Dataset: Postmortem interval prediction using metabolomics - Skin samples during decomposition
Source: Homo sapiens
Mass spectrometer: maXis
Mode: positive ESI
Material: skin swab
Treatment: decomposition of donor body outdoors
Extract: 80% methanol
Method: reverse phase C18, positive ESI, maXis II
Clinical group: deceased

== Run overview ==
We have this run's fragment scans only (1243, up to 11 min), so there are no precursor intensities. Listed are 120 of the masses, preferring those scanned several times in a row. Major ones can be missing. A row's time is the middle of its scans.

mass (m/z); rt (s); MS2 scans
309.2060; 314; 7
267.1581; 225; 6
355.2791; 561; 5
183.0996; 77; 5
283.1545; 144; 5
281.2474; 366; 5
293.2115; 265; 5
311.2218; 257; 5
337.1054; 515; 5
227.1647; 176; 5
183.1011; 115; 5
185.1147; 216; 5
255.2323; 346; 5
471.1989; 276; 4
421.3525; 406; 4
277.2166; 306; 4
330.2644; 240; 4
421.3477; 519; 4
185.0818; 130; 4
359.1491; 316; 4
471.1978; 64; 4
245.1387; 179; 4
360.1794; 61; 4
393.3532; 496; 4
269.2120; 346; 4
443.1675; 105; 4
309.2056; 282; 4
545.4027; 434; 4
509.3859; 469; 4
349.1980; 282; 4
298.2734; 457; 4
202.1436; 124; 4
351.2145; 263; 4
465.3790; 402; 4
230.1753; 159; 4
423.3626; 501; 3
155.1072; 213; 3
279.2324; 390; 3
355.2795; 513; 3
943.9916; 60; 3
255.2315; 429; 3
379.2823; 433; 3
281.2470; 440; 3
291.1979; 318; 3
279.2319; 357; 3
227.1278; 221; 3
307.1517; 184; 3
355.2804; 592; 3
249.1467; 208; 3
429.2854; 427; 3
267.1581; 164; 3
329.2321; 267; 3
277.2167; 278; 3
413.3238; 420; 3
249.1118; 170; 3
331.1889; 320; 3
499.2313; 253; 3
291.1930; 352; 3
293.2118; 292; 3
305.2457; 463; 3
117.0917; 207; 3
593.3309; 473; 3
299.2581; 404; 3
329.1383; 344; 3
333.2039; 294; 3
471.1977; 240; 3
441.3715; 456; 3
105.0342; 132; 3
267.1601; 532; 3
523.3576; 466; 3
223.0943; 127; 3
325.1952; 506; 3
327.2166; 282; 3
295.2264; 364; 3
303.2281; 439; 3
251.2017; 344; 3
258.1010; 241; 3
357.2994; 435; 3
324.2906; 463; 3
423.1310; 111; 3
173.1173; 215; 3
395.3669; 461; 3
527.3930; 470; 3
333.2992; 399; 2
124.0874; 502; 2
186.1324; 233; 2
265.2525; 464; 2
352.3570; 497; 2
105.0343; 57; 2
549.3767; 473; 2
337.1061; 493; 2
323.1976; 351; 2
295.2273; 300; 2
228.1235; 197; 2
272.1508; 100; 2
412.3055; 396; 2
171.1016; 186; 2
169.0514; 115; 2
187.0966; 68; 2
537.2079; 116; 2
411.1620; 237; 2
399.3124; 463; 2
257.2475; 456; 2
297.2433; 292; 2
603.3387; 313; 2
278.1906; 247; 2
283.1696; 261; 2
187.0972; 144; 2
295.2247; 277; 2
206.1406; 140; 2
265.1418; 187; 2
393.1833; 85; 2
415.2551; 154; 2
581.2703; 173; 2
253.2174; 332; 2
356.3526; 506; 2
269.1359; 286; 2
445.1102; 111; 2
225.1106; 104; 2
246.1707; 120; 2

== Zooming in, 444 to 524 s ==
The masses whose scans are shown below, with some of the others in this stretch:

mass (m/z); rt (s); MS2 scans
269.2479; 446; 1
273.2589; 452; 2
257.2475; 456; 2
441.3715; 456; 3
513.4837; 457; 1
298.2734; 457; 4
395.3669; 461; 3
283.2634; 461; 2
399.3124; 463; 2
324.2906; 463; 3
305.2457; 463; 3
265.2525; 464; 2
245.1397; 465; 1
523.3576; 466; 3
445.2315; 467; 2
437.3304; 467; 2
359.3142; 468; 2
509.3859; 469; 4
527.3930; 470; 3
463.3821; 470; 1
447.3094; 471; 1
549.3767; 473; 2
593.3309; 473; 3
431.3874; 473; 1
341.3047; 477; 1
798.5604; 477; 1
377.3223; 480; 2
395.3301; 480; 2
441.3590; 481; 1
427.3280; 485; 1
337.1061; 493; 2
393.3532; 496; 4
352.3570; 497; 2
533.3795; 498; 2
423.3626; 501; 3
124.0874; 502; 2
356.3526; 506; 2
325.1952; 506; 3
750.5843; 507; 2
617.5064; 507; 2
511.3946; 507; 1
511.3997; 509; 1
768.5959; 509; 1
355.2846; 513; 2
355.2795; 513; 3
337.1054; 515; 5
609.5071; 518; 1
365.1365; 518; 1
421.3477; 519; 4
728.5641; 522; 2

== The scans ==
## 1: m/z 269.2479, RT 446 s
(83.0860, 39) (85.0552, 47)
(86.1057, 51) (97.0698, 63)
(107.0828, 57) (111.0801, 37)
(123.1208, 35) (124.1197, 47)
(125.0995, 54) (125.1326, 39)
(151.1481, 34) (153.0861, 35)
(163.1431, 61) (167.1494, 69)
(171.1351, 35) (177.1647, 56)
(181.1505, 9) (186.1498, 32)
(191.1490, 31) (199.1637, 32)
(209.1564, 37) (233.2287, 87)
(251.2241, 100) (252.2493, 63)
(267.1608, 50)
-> Ion formula C17H33O2+; adduct and structure open. This scan alone may not settle the call. Much of the strong signal is not assigned to this ion.

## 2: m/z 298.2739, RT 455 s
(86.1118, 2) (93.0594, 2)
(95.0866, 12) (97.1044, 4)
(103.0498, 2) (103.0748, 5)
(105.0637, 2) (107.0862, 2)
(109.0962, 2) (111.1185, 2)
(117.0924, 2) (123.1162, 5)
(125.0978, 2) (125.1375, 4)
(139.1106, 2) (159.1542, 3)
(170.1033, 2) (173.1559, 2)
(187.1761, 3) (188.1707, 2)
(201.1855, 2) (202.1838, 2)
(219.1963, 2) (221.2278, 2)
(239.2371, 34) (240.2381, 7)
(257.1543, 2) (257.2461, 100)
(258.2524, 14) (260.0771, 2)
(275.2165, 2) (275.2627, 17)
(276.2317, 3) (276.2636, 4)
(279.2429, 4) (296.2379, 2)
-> Ion formula C18H36NO2+; adduct and structure open. Confidence 0.95.
Peaks:
257.2461: C16H33O2+
239.2371: C16H31O+
123.1162: C9H15+
103.0748: C5H11O2+
95.0866: C7H11+

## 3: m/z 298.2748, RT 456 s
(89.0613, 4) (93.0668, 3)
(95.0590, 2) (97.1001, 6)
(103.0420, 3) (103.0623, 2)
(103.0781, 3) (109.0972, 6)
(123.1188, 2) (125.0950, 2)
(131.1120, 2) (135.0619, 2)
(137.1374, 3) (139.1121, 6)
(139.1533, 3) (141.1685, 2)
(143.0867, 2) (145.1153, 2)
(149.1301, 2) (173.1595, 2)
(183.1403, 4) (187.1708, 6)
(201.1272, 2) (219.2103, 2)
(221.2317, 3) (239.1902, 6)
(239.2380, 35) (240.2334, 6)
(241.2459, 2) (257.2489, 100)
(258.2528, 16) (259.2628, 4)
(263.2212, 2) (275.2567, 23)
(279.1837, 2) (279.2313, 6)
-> Ion formula C18H36NO2+; adduct and structure open. Confidence 0.95.
Peaks:
259.2628: C16H35O2+
257.2489: C16H33O2+
240.2334: C15H30NO+
239.2380: C16H31O+
187.1708: C11H23O2+
139.1121: C9H15O+
97.1001: C7H13+

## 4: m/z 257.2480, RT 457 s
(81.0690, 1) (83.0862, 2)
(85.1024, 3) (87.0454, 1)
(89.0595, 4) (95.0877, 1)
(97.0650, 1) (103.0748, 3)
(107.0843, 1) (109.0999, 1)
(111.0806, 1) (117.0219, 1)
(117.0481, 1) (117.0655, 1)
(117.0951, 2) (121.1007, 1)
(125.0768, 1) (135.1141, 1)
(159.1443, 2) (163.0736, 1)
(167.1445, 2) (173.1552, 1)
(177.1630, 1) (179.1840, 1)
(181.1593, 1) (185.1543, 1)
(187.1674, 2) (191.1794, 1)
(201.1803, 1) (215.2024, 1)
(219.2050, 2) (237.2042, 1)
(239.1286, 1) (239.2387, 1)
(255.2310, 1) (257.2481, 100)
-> Ion formula C16H33O2+; adduct and structure open. Confidence 0.99.
Peaks:
257.2481: C16H33O2+ precursor
239.2387: C16H31O+
215.2024: C13H27O2+
191.1794: C14H23+
187.1674: C11H23O2+
185.1543: C11H21O2+
177.1630: C13H21+
173.1552: C10H21O2+
121.1007: C9H13+
111.0806: C7H11O+
109.0999: C8H13+
107.0843: C8H11+
103.0748: C5H11O2+
97.0650: C6H9O+
87.0454: C4H7O2+
85.1024: C6H13+
83.0862: C6H11+
81.0690: C6H9+
Ranked candidates for C16H32O2 [M+H]+:
Methyl pentadecanoate, CCCCCCCCCCCCCCC(=O)OC: 15%
Palmitic acid, CCCCCCCCCCCCCCCC(=O)O: 4%
Ethyl myristate, CCCCCCCCCCCCCC(=O)OCC: 4%
11,12-dimethyltetradecanoic acid, CCC(C)C(C)CCCCCCCCCC(=O)O: 3%
other: 74%

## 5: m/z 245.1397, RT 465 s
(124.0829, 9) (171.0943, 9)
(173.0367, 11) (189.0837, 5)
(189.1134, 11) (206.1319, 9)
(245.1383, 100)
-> Ion formula probably C12H21O5+. This scan alone may not settle the call.

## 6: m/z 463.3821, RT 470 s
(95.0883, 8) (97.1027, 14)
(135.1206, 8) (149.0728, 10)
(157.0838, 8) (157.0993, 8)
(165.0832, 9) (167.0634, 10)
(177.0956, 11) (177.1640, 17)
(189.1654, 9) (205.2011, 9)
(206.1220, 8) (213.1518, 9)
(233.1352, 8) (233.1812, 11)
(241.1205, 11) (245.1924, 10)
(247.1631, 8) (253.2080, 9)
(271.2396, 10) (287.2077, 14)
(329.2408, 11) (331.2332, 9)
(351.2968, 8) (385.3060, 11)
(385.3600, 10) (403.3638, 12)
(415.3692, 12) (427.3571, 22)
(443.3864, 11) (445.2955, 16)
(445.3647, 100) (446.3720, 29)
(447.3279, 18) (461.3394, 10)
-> Ion formula probably C29H51O4+. This scan alone may not settle the call. Confidence 0.70.
Peaks:
445.3647: C29H49O3+
427.3571: C29H47O2+
385.3060: C26H41O2+
271.2396: C20H31+
245.1924: C17H25O+
189.1654: C14H21+
177.1640: C13H21+
97.1027: C7H13+

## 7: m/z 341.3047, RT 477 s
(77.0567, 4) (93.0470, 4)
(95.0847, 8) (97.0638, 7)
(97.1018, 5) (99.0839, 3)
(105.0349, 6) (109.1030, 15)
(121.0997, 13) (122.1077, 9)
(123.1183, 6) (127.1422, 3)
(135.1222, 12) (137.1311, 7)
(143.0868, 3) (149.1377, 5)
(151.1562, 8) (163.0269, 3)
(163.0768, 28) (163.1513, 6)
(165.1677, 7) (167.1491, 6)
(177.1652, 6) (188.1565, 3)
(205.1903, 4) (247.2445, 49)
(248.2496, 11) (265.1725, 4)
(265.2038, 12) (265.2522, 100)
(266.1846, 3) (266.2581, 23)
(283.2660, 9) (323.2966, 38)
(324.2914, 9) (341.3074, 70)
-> Ion formula C21H41O3+; adduct and structure open. Confidence 1.00.
Peaks:
341.3074: C21H41O3+ precursor
323.2966: C21H39O2+
283.2660: C18H35O2+
265.2522: C18H33O+
247.2445: C18H31+
177.1652: C13H21+
137.1311: C10H17+
123.1183: C9H15+
121.0997: C9H13+
109.1030: C8H13+
97.1018: C7H13+
97.0638: C6H9O+
95.0847: C7H11+

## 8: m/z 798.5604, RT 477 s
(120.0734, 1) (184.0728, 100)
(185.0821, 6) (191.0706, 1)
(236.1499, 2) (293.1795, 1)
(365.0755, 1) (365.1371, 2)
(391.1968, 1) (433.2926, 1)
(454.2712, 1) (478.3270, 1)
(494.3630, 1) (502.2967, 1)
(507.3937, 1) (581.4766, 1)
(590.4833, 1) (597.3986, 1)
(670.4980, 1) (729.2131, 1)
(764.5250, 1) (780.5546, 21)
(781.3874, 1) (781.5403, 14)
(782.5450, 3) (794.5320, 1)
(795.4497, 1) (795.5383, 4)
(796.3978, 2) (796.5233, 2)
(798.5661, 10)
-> Ion C44H81NO9P+, likely [M+H]+ of C44H80NO9P; structure open. Confidence 0.87.
Peaks:
798.5661: C44H81NO9P+ precursor
781.5403: C44H78O9P+
780.5546: C44H79NO8P+
185.0821: C9H13O4+
184.0728: C5H15NO4P+

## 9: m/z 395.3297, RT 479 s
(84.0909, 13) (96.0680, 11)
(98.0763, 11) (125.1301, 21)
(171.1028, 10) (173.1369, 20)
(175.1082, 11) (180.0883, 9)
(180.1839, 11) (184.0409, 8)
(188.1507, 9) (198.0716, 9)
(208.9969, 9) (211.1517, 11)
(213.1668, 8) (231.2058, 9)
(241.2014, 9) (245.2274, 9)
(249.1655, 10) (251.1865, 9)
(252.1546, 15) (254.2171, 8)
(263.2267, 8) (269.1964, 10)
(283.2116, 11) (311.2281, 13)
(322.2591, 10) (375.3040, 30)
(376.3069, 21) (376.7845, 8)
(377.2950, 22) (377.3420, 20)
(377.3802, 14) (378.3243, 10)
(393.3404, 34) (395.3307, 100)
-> Ion formula probably C28H43O+. This ion alone may not settle the call. Much of the strong signal is not assigned to this ion.

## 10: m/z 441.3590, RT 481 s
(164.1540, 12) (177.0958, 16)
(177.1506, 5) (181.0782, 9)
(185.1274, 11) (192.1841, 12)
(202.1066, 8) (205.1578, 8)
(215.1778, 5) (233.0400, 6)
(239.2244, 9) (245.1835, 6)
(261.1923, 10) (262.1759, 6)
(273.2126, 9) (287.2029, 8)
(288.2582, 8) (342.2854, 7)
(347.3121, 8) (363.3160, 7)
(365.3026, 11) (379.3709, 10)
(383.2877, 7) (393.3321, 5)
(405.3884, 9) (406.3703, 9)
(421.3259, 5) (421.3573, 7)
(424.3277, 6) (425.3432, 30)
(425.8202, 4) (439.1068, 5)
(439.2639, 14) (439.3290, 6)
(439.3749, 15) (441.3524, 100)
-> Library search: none. No formula scored well. Precursor loses HF to 421.3573, C6H6 to 363.3160.

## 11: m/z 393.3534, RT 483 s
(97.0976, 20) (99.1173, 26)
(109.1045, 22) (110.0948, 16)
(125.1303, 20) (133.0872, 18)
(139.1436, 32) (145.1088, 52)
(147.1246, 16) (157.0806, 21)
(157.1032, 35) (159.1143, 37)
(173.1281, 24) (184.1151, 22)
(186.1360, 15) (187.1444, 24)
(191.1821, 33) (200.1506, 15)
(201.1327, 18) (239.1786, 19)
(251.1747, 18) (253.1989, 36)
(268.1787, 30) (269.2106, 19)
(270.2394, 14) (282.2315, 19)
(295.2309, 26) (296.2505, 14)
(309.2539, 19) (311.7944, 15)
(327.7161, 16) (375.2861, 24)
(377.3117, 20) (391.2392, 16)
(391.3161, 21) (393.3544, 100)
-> Ion formula probably C29H45+. This scan alone may not settle the call. Much of the strong signal is not assigned to this ion.

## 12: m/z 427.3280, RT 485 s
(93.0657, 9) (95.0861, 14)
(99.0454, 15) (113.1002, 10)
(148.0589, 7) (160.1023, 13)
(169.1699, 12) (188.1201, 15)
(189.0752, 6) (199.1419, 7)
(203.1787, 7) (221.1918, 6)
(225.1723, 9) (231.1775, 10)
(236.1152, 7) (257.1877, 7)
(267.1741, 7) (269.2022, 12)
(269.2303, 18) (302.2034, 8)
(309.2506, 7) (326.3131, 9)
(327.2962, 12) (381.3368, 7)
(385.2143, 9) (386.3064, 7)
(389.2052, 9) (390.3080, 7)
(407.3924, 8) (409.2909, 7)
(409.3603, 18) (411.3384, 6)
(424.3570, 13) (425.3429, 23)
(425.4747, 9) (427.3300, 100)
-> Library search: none. No formula scored well. By mass alone: 169.1699 C10H21N2+, 95.0861 C7H11+.

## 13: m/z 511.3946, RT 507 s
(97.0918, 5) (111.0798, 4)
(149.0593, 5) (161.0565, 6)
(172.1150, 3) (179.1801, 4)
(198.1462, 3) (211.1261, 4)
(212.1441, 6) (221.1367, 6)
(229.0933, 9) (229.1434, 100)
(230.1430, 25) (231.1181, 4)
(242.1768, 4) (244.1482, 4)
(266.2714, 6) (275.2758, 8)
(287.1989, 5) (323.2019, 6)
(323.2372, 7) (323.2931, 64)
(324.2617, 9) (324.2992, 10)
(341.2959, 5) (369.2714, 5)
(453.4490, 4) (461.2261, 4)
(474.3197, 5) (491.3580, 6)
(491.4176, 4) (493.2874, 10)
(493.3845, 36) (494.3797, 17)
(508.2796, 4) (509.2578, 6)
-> Ion C30H55O6+, likely [M+H]+ of C30H54O6; structure open. This scan alone may not settle the call. Confidence 0.90.
Peaks:
493.3845: C30H53O5+
323.2931: C21H39O2+
275.2758: C20H35+
229.1434: C12H21O4+
149.0593: C9H9O2+
111.0798: C7H11O+
Ranked candidates for C30H54O6 [M+H]+:
CCCCCCCCC=CCCCCCCCC(=O)OCC(C)OC(=O)CCCCCCCC(=O)O (in silico): 4%
CCCCCCCCC=CCCCCCCCC(=O)OCCCOC(=O)CCCCCCCC(=O)O (in silico): 4%
CCCCCCCCC=CCCCCCCCC(=O)OC(C)COC(=O)CCCCCCCC(=O)O (in silico): 3%
other: 89%

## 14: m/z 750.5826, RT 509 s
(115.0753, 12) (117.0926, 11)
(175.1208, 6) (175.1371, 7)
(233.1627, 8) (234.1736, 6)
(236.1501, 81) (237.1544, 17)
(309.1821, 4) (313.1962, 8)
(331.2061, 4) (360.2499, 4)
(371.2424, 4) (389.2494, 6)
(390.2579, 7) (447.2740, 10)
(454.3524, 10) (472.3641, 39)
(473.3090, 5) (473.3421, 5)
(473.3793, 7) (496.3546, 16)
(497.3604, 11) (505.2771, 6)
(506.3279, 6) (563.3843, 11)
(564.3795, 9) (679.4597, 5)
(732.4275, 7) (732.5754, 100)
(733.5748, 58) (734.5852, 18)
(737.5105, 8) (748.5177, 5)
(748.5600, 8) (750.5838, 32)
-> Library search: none. No formula scored well. Precursor loses H2O to 732.5754. By mass alone: 117.0926 C6H13O2+.

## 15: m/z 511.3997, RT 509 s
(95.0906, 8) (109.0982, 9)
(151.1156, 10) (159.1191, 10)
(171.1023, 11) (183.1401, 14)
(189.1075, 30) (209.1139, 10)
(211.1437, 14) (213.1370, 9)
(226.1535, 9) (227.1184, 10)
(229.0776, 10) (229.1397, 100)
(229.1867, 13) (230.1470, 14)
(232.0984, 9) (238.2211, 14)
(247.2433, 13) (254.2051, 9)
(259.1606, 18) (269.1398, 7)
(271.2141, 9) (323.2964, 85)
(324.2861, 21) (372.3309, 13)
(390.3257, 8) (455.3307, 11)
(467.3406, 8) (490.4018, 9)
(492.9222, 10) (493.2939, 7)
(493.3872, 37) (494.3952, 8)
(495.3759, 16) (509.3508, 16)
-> Ion formula C30H55O6+; adduct and structure open. This scan alone may not settle the call. Much of the strong signal is not assigned to this ion.

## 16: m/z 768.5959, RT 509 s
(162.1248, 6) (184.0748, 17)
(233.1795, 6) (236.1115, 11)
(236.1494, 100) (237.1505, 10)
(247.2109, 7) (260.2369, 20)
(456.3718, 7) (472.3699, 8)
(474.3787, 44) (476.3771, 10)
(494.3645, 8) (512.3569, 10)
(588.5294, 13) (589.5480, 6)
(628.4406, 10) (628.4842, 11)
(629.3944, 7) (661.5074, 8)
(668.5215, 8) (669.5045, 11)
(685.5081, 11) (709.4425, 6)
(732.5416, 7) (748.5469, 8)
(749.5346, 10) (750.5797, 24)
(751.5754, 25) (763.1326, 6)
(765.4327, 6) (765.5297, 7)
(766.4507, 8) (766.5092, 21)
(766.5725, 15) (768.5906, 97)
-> Ion formula probably C44H82NO9+. This scan alone may not settle the call. Confidence 0.72.
Peaks:
768.5906: C44H82NO9+ precursor
751.5754: C44H79O9+
669.5045: C42H69O6+
668.5215: C42H70NO5+
628.4842: C35H66NO8+
628.4406: C34H62NO9+
512.3569: C28H50NO7+
494.3645: C25H52NO8+
476.3771: C29H50NO4+
474.3787: C26H52NO6+
456.3718: C26H50NO5+
260.2369: C18H30N+
236.1494: C10H22NO5+
236.1115: C9H18NO6+
184.0748: C12H10NO+

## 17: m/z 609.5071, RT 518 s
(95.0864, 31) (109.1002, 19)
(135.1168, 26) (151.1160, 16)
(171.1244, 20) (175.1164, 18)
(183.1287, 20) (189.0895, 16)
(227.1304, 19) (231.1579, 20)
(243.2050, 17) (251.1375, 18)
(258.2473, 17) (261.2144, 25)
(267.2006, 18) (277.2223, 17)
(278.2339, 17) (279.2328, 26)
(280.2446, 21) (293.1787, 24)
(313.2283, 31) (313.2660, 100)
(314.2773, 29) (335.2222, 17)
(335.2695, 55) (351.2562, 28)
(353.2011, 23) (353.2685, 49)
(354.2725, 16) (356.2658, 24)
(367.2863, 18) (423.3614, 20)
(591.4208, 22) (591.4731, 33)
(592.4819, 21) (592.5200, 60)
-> Ion formula probably C37H69O6+. This scan alone may not settle the call. Much of the strong signal is not assigned to this ion.

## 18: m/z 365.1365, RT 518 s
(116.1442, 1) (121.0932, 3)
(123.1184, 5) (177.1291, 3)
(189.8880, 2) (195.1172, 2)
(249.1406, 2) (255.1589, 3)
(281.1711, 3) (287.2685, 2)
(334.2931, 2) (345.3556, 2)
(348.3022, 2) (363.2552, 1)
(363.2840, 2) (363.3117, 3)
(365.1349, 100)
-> Ion formula probably C20H22NaO5+. This ion alone may not settle the call.

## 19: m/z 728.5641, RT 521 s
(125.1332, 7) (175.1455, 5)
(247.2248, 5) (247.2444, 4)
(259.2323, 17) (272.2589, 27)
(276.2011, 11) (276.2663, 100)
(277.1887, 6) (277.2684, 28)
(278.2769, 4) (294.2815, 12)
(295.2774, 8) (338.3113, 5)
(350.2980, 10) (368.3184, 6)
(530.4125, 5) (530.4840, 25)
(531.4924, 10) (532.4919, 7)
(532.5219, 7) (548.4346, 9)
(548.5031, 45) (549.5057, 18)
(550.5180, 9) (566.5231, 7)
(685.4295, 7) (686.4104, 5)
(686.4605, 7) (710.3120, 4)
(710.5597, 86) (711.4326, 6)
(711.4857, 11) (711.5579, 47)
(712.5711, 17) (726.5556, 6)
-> [M+H]+ of HexCer 35:2;O3, C41H77NO9. Confidence 0.91.
Peaks:
710.5597: C41H76NO8+
550.5180: C35H68NO3+
548.5031: C35H66NO3+
531.4924: C39H63+
368.3184: C22H42NO3+
294.2815: C19H36NO+
276.2663: C19H34N+
272.2589: C16H34NO2+
247.2444: C18H31+
247.2248: C14H31O3+
125.1332: C9H17+

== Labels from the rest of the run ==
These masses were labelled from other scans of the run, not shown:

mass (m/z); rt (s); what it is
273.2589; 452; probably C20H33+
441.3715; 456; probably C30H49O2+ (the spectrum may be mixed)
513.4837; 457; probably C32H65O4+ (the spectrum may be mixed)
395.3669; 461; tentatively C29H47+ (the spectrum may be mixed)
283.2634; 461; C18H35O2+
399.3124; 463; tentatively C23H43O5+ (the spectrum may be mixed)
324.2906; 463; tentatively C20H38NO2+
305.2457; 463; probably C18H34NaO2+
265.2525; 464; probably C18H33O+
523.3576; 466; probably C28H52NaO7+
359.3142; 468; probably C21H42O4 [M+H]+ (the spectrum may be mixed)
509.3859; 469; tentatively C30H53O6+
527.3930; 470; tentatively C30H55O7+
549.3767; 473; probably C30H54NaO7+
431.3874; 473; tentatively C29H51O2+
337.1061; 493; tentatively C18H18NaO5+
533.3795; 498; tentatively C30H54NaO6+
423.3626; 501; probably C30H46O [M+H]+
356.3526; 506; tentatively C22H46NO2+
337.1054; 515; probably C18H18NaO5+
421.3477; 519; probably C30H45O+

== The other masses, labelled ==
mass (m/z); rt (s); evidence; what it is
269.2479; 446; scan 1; probably C17H33O2+ (the spectrum may be mixed)
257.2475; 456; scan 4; C16H33O2+
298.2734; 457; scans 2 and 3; C18H36NO2+
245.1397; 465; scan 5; tentatively C12H21O5+
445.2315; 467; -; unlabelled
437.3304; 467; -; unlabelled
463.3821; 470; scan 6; tentatively C29H51O4+
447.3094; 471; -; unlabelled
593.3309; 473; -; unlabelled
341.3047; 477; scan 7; C21H41O3+
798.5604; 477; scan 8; probably C44H80NO9P [M+H]+
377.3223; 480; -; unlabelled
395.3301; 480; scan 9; tentatively C28H43O+ (the spectrum may be mixed)
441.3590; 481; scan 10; unlabelled
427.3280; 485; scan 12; unlabelled
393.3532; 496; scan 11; tentatively C29H45+ (the spectrum may be mixed)
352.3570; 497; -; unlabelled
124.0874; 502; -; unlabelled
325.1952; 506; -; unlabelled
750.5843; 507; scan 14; unlabelled
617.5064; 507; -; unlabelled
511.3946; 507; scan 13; probably C30H54O6 [M+H]+
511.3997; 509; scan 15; probably C30H55O6+ (the spectrum may be mixed)
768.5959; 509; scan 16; tentatively C44H82NO9+
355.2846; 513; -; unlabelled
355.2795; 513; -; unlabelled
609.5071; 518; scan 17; tentatively C37H69O6+ (the spectrum may be mixed)
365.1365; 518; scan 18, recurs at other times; tentatively C20H22NaO5+ (perhaps background, or a peak's tail)
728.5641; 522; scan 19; HexCer 35:2;O3, C41H77NO9 [M+H]+